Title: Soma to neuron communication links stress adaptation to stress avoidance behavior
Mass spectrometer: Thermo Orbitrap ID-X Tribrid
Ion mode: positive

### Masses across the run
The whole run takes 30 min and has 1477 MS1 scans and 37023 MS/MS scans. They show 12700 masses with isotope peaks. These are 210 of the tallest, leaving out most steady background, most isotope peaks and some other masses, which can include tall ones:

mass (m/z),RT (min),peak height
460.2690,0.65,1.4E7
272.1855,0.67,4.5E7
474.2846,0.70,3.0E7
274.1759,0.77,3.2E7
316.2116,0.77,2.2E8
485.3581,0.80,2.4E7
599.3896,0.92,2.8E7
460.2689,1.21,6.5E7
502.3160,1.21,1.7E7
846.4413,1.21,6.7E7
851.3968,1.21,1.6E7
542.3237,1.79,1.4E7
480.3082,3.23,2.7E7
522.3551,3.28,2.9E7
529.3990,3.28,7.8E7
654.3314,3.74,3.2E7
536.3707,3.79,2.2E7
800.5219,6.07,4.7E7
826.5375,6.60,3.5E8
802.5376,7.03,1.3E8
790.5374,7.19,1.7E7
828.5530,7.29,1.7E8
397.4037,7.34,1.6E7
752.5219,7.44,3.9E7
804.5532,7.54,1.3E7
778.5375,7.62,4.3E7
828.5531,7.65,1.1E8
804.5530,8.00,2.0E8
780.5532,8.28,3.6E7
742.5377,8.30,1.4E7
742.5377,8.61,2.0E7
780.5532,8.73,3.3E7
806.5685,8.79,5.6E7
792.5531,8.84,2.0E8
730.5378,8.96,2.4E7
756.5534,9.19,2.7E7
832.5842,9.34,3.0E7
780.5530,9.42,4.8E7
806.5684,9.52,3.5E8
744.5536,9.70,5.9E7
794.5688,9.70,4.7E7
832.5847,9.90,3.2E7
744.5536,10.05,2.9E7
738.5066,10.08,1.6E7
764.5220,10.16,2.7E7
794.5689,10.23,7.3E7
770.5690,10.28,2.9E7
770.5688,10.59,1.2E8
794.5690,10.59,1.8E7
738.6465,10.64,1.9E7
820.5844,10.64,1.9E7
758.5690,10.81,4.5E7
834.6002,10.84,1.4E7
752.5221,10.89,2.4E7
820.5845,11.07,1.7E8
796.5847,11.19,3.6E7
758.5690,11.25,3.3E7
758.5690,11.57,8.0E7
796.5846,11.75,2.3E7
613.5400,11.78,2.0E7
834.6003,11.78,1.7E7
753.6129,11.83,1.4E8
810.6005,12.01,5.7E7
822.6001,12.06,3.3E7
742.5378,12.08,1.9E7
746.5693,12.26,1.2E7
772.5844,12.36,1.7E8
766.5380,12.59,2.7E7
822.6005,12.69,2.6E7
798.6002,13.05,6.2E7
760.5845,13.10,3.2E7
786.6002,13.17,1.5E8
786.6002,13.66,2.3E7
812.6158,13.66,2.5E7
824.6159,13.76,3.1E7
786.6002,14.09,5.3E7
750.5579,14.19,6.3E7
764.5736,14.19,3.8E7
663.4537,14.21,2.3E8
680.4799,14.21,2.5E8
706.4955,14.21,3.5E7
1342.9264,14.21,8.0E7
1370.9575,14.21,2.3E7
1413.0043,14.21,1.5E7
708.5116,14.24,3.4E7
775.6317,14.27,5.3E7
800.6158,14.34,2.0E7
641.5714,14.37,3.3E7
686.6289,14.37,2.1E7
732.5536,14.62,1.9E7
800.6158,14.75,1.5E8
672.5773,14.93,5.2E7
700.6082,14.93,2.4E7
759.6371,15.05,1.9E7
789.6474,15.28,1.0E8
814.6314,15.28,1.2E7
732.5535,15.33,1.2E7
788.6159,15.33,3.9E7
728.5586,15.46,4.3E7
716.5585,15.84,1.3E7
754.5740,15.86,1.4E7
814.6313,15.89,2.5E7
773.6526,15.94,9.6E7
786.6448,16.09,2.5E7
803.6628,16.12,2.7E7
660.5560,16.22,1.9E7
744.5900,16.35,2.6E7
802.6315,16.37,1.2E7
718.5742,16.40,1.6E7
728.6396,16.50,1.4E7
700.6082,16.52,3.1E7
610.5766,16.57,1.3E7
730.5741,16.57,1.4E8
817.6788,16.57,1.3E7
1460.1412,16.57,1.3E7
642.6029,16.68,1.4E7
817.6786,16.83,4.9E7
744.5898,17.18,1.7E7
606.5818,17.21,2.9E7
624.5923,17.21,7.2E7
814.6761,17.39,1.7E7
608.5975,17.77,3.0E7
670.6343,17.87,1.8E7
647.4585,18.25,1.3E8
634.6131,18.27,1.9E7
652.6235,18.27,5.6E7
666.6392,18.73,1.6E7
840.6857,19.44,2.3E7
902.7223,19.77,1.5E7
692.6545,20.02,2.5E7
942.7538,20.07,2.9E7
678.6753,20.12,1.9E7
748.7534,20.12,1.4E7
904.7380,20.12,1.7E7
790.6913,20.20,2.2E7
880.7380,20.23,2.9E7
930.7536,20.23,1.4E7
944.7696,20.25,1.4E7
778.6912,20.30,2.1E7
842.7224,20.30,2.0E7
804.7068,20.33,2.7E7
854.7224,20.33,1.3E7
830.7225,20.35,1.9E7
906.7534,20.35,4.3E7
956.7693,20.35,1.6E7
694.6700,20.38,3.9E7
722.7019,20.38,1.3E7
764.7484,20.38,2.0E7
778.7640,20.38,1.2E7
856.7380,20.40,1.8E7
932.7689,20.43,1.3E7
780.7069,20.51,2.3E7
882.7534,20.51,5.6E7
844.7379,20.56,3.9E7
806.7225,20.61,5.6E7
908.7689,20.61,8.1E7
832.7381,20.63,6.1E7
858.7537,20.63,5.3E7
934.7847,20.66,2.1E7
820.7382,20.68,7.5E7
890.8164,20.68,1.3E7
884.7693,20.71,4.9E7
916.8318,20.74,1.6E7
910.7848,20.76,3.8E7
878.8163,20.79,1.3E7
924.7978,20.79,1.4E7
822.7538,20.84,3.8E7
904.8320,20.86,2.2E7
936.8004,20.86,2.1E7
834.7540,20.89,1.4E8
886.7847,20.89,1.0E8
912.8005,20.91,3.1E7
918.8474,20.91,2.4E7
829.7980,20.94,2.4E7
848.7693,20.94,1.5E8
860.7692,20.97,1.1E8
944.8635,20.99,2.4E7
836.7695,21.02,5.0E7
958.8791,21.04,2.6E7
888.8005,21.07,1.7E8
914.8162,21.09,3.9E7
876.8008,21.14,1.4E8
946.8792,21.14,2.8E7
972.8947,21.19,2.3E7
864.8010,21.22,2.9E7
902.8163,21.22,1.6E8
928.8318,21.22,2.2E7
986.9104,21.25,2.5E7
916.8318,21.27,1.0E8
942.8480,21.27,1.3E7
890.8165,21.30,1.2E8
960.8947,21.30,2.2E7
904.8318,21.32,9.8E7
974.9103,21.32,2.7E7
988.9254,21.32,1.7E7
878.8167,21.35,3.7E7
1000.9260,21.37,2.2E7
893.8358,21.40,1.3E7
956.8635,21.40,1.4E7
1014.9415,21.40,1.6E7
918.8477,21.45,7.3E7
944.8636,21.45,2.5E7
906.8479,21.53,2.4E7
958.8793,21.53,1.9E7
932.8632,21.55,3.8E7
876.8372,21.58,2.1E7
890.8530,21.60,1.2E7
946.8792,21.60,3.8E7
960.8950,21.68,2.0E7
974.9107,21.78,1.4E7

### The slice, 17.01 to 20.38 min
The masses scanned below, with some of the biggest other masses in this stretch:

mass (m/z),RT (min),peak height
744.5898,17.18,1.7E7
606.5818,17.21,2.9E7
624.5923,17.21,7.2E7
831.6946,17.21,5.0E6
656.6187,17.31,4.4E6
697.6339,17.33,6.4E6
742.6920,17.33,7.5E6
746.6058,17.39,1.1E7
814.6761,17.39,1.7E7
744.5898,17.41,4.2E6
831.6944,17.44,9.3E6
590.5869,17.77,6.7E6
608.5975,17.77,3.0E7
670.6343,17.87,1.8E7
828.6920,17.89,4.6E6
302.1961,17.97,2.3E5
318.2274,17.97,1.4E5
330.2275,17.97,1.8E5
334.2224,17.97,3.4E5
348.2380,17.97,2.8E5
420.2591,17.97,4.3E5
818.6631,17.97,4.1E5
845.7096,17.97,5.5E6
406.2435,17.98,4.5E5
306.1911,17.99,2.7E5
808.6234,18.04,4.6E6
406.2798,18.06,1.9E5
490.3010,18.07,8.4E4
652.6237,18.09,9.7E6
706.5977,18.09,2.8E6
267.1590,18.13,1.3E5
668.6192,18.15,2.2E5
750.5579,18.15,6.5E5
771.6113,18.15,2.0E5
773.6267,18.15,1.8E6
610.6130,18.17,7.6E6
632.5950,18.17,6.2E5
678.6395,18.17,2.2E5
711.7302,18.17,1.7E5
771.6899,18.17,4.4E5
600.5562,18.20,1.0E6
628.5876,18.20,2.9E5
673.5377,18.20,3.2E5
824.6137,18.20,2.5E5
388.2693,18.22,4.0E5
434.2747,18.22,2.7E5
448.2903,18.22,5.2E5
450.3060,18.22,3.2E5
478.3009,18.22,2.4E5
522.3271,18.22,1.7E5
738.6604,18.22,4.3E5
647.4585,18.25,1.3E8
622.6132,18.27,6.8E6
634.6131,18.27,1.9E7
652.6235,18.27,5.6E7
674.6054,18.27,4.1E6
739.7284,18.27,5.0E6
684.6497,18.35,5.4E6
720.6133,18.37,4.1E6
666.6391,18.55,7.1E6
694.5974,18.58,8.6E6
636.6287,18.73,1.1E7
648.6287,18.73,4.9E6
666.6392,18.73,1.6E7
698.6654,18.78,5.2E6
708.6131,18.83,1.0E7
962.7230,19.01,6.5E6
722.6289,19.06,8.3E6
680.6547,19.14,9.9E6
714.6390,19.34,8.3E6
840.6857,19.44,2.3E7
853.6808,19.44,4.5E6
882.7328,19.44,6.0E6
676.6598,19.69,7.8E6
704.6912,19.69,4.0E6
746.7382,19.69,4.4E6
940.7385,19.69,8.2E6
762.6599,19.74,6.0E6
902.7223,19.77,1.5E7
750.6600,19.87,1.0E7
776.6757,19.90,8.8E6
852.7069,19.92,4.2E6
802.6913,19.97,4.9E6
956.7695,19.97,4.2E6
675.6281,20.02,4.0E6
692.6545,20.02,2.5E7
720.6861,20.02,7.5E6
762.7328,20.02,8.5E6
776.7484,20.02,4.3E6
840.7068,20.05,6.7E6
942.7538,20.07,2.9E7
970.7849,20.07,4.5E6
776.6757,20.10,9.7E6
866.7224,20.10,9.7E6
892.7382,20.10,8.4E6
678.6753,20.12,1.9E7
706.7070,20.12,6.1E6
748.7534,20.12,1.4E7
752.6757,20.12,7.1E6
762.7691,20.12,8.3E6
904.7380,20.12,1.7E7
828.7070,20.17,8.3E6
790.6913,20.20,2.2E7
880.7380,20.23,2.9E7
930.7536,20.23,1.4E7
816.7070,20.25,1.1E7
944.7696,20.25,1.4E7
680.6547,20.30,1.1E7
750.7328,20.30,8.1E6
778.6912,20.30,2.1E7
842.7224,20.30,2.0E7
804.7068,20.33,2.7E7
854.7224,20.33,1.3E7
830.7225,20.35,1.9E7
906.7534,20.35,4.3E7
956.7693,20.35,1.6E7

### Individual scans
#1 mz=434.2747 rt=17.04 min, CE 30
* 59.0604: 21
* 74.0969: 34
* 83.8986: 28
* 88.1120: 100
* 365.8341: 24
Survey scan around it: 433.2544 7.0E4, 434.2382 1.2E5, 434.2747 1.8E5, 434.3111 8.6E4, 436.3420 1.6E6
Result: Low-mass fragments fit 88.1120 C5H14N+, 59.0604 C2H7N2+. The spectrum may be mixed.

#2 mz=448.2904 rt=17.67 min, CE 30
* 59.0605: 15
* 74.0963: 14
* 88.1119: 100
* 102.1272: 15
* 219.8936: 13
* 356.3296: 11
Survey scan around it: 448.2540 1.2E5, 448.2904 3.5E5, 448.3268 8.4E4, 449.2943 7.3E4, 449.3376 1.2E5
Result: Low-mass fragments fit 102.1272 C6H16N+, 88.1119 C5H14N+, 74.0963 C4H12N+, 59.0605 C2H7N2+.

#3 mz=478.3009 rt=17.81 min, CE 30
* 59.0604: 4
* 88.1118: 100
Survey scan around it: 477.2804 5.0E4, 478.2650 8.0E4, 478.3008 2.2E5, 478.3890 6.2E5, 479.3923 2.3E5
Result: Low-mass fragments fit 88.1118 C5H14N+. Candidate ion formulas, none certain: C23H44NO9+ 0.62. The spectrum may be mixed.

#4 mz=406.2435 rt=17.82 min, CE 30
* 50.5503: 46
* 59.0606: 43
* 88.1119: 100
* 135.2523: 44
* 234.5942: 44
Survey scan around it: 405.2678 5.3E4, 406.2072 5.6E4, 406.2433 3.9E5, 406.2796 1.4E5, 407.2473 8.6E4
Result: Best ion formula, uncertain: C19H36NO8+. A better scan would help confirm this. Some main peaks are unassigned, so the spectrum may be mixed.

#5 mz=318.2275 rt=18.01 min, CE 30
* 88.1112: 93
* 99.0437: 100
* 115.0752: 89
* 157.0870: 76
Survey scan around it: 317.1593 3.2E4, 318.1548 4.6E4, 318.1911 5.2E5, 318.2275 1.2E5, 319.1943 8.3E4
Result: Best ion formula, uncertain: C16H32NO5+. A better scan would help confirm this. The spectrum may be mixed.
Fragment ions:
- 115.0752 C6H11O2+
- 99.0437 C5H7O2+
- 88.1112 C5H14N+

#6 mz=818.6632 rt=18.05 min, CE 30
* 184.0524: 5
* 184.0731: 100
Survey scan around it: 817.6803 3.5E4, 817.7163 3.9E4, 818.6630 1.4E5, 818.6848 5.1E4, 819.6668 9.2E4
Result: Probably PC 38:0, C46H92NO8P, as [M+H]+.
Fragment ions:
- 184.0731 C5H15NO4P+

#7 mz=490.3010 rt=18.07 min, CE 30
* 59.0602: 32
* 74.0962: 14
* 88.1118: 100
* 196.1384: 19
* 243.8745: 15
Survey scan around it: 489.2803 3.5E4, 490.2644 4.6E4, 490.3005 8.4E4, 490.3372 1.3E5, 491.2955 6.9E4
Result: Low-mass fragments fit 88.1118 C5H14N+, 74.0962 C4H12N+, 59.0602 C2H7N2+. The spectrum may be mixed.

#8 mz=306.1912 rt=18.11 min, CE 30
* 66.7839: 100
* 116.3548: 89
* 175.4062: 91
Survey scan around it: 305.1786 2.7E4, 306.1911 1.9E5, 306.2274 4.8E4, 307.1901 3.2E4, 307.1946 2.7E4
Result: Best ion formula, uncertain: C14H28NO6+. Another ion of the same compound would help confirm this. Some main peaks are unassigned, so the spectrum may be mixed.

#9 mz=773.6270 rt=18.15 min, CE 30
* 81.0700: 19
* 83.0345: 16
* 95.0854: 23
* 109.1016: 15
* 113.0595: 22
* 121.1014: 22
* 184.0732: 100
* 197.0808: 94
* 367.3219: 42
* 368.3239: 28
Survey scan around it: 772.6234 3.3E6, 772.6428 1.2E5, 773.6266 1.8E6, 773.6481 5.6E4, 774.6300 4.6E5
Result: Low-mass fragments fit 121.1014 C9H13+, 113.0595 C6H9O2+, 95.0854 C7H11+, 81.0700 C6H9+.

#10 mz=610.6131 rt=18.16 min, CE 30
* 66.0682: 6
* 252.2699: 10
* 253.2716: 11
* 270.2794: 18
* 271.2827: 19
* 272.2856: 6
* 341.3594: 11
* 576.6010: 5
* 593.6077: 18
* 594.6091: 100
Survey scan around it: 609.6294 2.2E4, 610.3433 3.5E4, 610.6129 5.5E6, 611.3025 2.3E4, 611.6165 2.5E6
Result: The ion is C39H80NO3+. Some main peaks are unassigned, so the spectrum may be mixed.

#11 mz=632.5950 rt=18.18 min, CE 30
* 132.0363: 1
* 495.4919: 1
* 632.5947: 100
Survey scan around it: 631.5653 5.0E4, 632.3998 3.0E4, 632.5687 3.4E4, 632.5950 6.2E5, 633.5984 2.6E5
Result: Probably Cer 39:0;O2, C39H79NO3, as [M+Na]+. Another ion of the same compound would help confirm this.
Fragment ions:
- 632.5947 precursor
- 495.4919 C36H63+

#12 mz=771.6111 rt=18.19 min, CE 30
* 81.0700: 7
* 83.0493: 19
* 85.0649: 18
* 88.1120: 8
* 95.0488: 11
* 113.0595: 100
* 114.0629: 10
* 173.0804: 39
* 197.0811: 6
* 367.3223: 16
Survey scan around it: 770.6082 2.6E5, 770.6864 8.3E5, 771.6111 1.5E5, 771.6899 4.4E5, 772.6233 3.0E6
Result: Low-mass fragments fit 173.0804 C8H13O4+, 113.0595 C6H9O2+, 95.0488 C6H7O+, 88.1120 C5H14N+, 85.0649 C5H9O+, 83.0493 C5H7O+, 81.0700 C6H9+. The spectrum may be mixed.

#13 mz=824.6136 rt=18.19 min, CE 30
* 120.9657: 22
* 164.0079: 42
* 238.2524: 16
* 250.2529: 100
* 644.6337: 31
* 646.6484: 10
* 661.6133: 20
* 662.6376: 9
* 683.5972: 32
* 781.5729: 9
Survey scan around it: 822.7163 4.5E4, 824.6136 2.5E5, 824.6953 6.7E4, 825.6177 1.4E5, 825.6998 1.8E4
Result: Best ion formula, uncertain: C45H88NNaO8P+.
Fragment ions:
- 661.6133 C43H81O4+
- 646.6484 C43H84NO2+
- 644.6337 C43H82NO2+
- 250.2529 C17H32N+
- 238.2524 C16H32N+
- 164.0079 C2H8NNaO4P+

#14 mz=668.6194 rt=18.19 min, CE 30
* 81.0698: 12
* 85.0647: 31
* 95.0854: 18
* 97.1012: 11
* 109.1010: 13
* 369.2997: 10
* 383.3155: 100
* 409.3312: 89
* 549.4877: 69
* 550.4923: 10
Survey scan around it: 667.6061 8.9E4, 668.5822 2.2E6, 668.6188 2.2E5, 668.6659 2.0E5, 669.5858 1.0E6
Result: Best ion formula, uncertain: C41H82NO5+. The spectrum may be mixed.
Fragment ions:
- 383.3155 C23H43O4+
- 369.2997 C22H41O4+
- 109.1010 C8H13+
- 97.1012 C7H13+
- 95.0854 C7H11+
- 85.0647 C5H9O+
- 81.0698 C6H9+

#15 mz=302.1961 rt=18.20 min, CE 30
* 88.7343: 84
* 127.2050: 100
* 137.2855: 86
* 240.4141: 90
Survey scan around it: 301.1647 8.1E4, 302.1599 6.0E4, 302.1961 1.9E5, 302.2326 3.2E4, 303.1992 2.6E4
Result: Best ion formula, uncertain: C15H28NO5+. A better scan would help confirm this. Some main peaks are unassigned, so the spectrum may be mixed.

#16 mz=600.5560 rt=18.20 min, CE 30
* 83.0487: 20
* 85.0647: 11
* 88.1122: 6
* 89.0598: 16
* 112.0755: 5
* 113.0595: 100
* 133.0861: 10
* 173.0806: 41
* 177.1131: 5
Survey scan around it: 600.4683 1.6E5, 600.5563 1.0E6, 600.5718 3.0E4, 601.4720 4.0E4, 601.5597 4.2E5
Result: Best ion formula, uncertain: C36H74NO5+.
Fragment ions:
- 173.0806 C8H13O4+
- 113.0595 C6H9O2+
- 85.0647 C5H9O+
- 83.0487 C5H7O+

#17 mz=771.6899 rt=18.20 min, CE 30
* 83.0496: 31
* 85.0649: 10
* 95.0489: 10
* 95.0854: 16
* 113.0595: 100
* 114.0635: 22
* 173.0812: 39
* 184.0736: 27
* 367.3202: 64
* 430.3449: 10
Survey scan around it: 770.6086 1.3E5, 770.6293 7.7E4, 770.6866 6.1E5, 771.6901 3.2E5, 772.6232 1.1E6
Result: Best ion formula, uncertain: C46H92NO7+. The selected precursor is its M+1 isotope peak.

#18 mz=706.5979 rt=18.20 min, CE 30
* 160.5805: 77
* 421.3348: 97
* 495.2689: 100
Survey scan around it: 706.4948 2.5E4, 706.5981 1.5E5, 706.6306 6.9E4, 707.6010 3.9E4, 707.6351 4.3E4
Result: Best ion formula, uncertain: C43H80NO6+. A better scan would help confirm this.

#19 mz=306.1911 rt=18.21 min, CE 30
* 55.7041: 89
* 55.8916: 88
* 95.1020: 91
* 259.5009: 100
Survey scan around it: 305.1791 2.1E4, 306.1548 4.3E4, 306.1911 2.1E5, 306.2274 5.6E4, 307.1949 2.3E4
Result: Best ion formula, uncertain: C14H28NO6+. Another ion of the same compound would help confirm this. Some main peaks are unassigned, so the spectrum may be mixed.

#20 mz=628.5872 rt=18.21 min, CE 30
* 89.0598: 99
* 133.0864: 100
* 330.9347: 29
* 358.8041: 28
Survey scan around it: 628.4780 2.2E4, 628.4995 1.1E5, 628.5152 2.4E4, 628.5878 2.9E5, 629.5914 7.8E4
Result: Best ion formula, uncertain: C38H78NO5+.

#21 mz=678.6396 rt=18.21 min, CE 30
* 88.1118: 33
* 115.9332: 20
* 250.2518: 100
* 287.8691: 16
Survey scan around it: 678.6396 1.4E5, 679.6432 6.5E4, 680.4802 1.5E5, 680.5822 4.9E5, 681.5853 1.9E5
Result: A weak lead: Cer 43:2;O3, C43H83NO4, [M+H]+. A better scan would help confirm this.
Fragment ions:
- 250.2518 C17H32N+
- 88.1118 C5H14N+

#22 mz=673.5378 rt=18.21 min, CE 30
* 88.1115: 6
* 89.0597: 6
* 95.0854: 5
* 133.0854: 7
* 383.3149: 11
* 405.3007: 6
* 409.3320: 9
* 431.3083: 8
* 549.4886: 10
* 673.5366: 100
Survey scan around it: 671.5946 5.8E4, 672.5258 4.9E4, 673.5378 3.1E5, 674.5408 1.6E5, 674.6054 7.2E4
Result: Best ion formula, uncertain: C40H74NaO6+.

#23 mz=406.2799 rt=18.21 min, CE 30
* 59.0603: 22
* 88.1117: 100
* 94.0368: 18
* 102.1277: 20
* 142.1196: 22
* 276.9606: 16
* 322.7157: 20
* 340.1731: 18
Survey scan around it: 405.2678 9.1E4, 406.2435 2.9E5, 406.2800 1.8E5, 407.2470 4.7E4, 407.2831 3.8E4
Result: Low-mass fragments fit 102.1277 C6H16N+, 88.1117 C5H14N+, 59.0603 C2H7N2+. The spectrum may be mixed.

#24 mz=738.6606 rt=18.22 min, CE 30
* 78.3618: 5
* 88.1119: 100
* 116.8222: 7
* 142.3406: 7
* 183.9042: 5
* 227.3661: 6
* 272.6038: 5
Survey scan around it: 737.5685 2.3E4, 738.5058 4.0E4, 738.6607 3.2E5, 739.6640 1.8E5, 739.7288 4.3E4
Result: Best ion formula, uncertain: C45H88NO6+. A better scan would help confirm this.
Fragment ions:
- 88.1119 C5H14N+

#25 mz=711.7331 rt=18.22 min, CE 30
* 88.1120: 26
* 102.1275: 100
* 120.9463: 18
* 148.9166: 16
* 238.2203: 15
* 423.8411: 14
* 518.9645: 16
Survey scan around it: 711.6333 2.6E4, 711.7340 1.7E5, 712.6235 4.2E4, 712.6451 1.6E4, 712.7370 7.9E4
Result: Low-mass fragments fit 102.1275 C6H16N+, 88.1120 C5H14N+. Candidate ion formulas, none certain: C45H95N2O3+ 0.24.

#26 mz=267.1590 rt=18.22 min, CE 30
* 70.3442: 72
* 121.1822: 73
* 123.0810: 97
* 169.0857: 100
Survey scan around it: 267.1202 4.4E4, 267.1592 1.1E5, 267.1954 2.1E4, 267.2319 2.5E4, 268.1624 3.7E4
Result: The ion is C15H23O4+.
Fragment ions:
- 169.0857 C9H13O3+
- 123.0810 C8H11O+

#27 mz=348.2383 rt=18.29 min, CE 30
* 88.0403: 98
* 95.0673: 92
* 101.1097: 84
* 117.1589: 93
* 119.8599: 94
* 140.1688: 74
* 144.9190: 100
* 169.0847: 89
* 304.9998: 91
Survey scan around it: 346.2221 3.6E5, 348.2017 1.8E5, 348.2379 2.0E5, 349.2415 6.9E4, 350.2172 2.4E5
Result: Best ion formula, uncertain: C17H34NO6+. Another ion of the same compound would help confirm this. Some main peaks are unassigned, so the spectrum may be mixed.

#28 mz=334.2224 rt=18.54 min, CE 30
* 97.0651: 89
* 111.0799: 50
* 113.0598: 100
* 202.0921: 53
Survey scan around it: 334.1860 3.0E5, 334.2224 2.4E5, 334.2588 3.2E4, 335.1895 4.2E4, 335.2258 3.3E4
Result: The ion is C16H32NO6+.
Fragment ions:
- 113.0598 C6H9O2+
- 111.0799 C7H11O+
- 97.0651 C6H9O+

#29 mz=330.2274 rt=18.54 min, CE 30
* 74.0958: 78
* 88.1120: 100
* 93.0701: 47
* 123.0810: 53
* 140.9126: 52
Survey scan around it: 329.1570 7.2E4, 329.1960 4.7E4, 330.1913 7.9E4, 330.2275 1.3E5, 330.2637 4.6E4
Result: The ion is C17H32NO5+.
Structure candidates for C17H28O5 [M+NH4]+, most likely first:
- Arteether, CCOC1OC2OC3(C)CCC4C(C)CCC(C1C)C24OO3 0.26
- other 0.74
Fragment ions:
- 123.0810 C8H11O+
- 93.0701 C7H9+
- 88.1120 C5H14N+
- 74.0958 C4H12N+

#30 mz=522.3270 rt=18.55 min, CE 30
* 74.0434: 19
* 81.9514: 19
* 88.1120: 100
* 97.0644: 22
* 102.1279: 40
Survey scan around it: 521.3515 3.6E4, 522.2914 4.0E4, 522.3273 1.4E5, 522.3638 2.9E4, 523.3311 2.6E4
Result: Low-mass fragments fit 102.1279 C6H16N+, 97.0644 C6H9O+, 88.1120 C5H14N+. Candidate ion formulas, none certain: C25H48NO10+ 0.82.

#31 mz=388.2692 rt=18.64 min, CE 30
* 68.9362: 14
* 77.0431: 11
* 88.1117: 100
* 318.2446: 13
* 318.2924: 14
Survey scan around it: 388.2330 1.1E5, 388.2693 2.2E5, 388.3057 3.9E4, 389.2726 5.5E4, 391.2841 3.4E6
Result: Best ion formula, uncertain: C20H38NO6+. A better scan would help confirm this. The spectrum may be mixed.
Fragment ions:
- 88.1117 C5H14N+

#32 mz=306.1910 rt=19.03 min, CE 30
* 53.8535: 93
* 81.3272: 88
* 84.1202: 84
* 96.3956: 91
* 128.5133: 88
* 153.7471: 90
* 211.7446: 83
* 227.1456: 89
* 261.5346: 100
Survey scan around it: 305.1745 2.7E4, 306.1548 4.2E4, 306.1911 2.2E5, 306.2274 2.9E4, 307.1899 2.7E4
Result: Best ion formula, uncertain: C14H28NO6+. A better scan would help confirm this. Some main peaks are unassigned, so the spectrum may be mixed.

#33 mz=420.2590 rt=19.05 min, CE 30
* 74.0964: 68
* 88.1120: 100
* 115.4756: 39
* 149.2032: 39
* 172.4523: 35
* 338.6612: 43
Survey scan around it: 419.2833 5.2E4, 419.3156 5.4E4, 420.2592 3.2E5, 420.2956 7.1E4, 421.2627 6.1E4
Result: Best ion formula, uncertain: C20H38NO8+.
Fragment ions:
- 88.1120 C5H14N+
- 74.0964 C4H12N+

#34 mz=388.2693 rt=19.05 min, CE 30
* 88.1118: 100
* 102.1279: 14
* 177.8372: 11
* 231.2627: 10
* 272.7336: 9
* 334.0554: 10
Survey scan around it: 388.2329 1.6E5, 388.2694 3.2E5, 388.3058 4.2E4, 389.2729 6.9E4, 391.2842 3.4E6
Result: Best ion formula, uncertain: C20H38NO6+.
Fragment ions:
- 102.1279 C6H16N+
- 88.1118 C5H14N+

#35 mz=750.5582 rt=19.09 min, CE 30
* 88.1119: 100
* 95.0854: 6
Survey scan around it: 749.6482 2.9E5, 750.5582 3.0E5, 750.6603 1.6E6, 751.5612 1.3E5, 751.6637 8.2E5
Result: Low-mass fragments fit 95.0854 C7H11+, 88.1119 C5H14N+. The spectrum may be mixed.

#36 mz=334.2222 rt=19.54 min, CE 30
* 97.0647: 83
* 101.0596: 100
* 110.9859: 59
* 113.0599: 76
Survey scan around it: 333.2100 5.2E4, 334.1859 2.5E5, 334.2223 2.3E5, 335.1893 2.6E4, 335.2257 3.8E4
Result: The ion is C16H32NO6+.
Fragment ions:
- 113.0599 C6H9O2+
- 101.0596 C5H9O2+
- 97.0647 C6H9O+

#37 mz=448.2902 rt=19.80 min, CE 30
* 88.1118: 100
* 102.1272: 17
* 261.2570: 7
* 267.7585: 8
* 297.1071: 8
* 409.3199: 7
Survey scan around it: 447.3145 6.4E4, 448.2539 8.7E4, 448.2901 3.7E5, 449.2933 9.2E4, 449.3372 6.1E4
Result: Candidate ion formulas, none certain: C22H42NO8+ 0.75. If C22H42NO8+: assigned product ions: 261.2570 C19H33+, 102.1272 C6H16N+, 88.1118 C5H14N+.

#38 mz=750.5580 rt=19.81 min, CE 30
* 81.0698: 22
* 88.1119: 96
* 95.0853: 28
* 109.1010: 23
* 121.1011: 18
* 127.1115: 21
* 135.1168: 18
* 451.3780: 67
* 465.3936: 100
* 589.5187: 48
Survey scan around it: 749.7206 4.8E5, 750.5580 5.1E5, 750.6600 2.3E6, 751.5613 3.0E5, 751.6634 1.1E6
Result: Low-mass fragments fit 135.1168 C10H15+, 127.1115 C8H15O+, 121.1011 C9H13+, 109.1010 C8H13+, 95.0853 C7H11+, 88.1119 C5H14N+, 81.0698 C6H9+. Candidate ion formulas, none certain: C47H77NO4P+ 0.15. The spectrum may be mixed.

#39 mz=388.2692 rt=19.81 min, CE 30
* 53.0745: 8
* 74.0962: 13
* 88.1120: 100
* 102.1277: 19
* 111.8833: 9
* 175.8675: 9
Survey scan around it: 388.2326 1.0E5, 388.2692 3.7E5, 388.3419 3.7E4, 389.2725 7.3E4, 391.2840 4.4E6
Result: Best ion formula, uncertain: C20H38NO6+. A better scan would help confirm this.
Fragment ions:
- 102.1277 C6H16N+
- 88.1120 C5H14N+
- 74.0962 C4H12N+

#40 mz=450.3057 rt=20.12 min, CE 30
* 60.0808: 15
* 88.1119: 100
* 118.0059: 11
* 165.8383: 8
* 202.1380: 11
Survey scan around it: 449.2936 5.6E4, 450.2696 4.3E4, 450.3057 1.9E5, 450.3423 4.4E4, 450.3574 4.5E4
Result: Best ion formula, uncertain: C22H44NO8+. Another ion of the same compound would help confirm this.
Fragment ions:
- 88.1119 C5H14N+
- 60.0808 C3H10N+

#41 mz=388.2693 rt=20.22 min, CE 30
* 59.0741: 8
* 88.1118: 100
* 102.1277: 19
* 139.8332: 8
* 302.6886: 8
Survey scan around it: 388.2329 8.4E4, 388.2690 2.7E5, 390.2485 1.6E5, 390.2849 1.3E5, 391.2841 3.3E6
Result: Best ion formula, uncertain: C20H38NO6+. A better scan would help confirm this.
Fragment ions:
- 102.1277 C6H16N+
- 88.1118 C5H14N+

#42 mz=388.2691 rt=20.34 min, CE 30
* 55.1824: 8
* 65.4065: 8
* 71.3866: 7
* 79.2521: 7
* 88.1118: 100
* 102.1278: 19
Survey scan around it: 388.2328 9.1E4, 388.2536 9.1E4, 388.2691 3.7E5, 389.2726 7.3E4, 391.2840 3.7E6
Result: Best ion formula, uncertain: C20H38NO6+. A better scan would help confirm this.
Fragment ions:
- 102.1278 C6H16N+
- 88.1118 C5H14N+

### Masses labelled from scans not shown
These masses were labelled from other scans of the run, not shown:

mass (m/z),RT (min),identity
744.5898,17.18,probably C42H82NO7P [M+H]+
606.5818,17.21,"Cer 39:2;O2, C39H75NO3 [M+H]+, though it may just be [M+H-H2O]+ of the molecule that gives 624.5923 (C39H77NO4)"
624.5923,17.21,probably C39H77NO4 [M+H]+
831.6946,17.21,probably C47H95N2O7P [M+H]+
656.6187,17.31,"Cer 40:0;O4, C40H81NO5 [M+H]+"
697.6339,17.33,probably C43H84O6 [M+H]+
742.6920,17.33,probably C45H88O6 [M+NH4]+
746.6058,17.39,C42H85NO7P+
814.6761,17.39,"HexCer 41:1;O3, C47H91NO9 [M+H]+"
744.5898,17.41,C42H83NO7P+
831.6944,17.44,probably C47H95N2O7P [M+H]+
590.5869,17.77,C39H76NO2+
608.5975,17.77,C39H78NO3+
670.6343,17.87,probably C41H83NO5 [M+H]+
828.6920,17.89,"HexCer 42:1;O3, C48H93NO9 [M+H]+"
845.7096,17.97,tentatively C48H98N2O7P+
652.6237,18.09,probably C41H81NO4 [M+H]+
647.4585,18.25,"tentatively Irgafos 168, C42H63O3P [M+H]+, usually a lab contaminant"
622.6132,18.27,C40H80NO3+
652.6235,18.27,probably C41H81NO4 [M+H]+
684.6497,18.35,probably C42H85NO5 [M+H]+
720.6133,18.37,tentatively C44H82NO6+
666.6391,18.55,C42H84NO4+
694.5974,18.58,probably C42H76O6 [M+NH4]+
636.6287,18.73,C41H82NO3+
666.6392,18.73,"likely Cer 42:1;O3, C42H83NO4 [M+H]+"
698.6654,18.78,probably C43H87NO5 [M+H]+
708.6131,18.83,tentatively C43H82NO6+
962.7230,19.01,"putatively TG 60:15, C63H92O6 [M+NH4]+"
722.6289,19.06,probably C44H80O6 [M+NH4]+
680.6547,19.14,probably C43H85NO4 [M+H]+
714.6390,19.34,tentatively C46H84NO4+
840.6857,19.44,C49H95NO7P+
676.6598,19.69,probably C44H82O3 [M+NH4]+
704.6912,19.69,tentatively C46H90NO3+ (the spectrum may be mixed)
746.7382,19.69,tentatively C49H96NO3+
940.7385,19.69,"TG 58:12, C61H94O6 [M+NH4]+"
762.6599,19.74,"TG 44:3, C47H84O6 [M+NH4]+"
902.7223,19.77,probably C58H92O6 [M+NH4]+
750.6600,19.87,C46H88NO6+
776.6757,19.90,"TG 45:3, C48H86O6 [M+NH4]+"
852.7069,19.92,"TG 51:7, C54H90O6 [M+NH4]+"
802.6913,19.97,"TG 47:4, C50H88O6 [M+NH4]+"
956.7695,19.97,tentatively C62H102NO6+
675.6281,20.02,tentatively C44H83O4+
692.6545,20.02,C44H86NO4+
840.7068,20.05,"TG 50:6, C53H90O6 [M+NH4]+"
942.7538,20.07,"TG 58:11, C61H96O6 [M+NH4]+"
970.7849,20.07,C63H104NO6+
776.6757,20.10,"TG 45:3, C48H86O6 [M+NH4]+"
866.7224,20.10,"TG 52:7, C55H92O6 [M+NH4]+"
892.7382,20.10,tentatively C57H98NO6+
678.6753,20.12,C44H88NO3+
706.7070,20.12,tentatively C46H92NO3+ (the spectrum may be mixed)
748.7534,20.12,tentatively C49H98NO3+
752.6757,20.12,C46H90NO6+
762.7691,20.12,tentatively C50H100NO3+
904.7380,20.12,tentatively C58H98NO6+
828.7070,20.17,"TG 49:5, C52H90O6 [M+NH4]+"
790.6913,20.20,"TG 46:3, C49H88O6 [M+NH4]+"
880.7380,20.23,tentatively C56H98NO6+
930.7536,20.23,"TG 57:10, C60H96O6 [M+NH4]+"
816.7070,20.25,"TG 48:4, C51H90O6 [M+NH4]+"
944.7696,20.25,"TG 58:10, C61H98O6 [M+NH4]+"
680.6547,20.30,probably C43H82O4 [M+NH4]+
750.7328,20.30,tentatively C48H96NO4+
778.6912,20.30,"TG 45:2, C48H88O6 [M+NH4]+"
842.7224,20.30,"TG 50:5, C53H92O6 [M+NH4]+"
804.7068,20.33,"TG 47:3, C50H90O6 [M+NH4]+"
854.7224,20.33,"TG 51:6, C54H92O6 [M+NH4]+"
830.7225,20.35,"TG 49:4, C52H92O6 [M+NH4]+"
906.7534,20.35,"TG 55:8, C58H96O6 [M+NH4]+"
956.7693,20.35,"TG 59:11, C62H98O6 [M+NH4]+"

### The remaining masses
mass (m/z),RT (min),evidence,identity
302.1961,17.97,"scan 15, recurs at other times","tentatively C15H28NO5+ (the spectrum may be mixed) (perhaps background, or a peak's tail)"
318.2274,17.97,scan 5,tentatively C16H32NO5+ (the spectrum may be mixed)
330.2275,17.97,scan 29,C17H32NO5+
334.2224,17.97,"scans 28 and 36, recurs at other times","C16H32NO6+ (perhaps background, or a peak's tail)"
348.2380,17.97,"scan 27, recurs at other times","tentatively C17H34NO6+ (the spectrum may be mixed) (perhaps background, or a peak's tail)"
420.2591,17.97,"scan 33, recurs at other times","tentatively C20H38NO8+ (perhaps background, or a peak's tail)"
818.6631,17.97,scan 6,"likely PC 38:0, C46H92NO8P [M+H]+"
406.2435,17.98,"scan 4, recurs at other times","tentatively C19H36NO8+ (the spectrum may be mixed) (perhaps background, or a peak's tail)"
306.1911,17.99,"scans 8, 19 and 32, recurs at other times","tentatively C14H28NO6+ (the spectrum may be mixed) (perhaps background, or a peak's tail)"
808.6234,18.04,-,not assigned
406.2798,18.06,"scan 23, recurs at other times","not assigned (perhaps background, or a peak's tail)"
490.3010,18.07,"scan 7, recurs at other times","not assigned (perhaps background, or a peak's tail)"
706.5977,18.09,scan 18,tentatively C43H80NO6+
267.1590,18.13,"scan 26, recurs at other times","C15H23O4+ (perhaps background, or a peak's tail)"
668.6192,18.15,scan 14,tentatively C41H82NO5+ (the spectrum may be mixed)
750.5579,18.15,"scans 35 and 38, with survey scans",probably an isotope peak of 749.5474
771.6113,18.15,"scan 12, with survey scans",probably an isotope peak of 770.6082
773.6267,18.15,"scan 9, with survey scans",probably an isotope peak of 772.6234
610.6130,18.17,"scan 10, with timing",probably [M+H]+ of the molecule that gives 632.5950 (likely Cer 39:0;O2)
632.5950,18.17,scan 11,"likely Cer 39:0;O2, C39H79NO3 [M+Na]+"
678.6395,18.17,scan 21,"tentatively Cer 43:2;O3, C43H83NO4 [M+H]+"
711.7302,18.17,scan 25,not assigned
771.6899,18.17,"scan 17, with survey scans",probably an isotope peak of 770.6865
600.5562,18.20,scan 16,tentatively C36H74NO5+
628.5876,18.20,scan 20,tentatively C38H78NO5+
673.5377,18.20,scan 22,tentatively C40H74NaO6+
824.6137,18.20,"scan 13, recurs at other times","tentatively C45H88NNaO8P+ (perhaps background, or a peak's tail)"
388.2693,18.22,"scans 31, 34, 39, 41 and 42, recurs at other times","tentatively C20H38NO6+ (the spectrum may be mixed) (perhaps background, or a peak's tail)"
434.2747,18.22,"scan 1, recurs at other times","not assigned (perhaps background, or a peak's tail)"
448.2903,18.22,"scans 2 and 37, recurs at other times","not assigned (perhaps background, or a peak's tail)"
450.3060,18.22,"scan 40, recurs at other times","tentatively C22H44NO8+ (perhaps background, or a peak's tail)"
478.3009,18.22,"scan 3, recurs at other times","not assigned (perhaps background, or a peak's tail)"
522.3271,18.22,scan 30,not assigned
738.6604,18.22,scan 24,tentatively C45H88NO6+
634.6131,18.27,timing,probably [M+H-H2O]+ of the molecule that gives 652.6235 (C41H81NO4)
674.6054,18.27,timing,probably [M+Na]+ of the molecule that gives 652.6235 (C41H81NO4)
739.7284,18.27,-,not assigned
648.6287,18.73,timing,probably [M+H-H2O]+ of the molecule that gives 666.6392 (likely Cer 42:1;O3)
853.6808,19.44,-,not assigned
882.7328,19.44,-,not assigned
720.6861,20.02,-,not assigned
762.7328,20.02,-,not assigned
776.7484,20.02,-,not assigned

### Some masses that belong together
- At 18.17 min, 2 masses probably come from one molecule, likely Cer 39:0;O2 (C39H79NO3): 632.5950 [M+Na]+ and 610.6130 [M+H]+.
- At 18.27 min, 3 masses probably come from one molecule, C41H81NO4: 652.6235 [M+H]+, 674.6054 [M+Na]+ and 634.6131 [M+H-H2O]+.
- At 18.73 min, 2 masses probably come from one molecule, likely Cer 42:1;O3 (C42H83NO4): 666.6392 [M+H]+ and 648.6287 [M+H-H2O]+.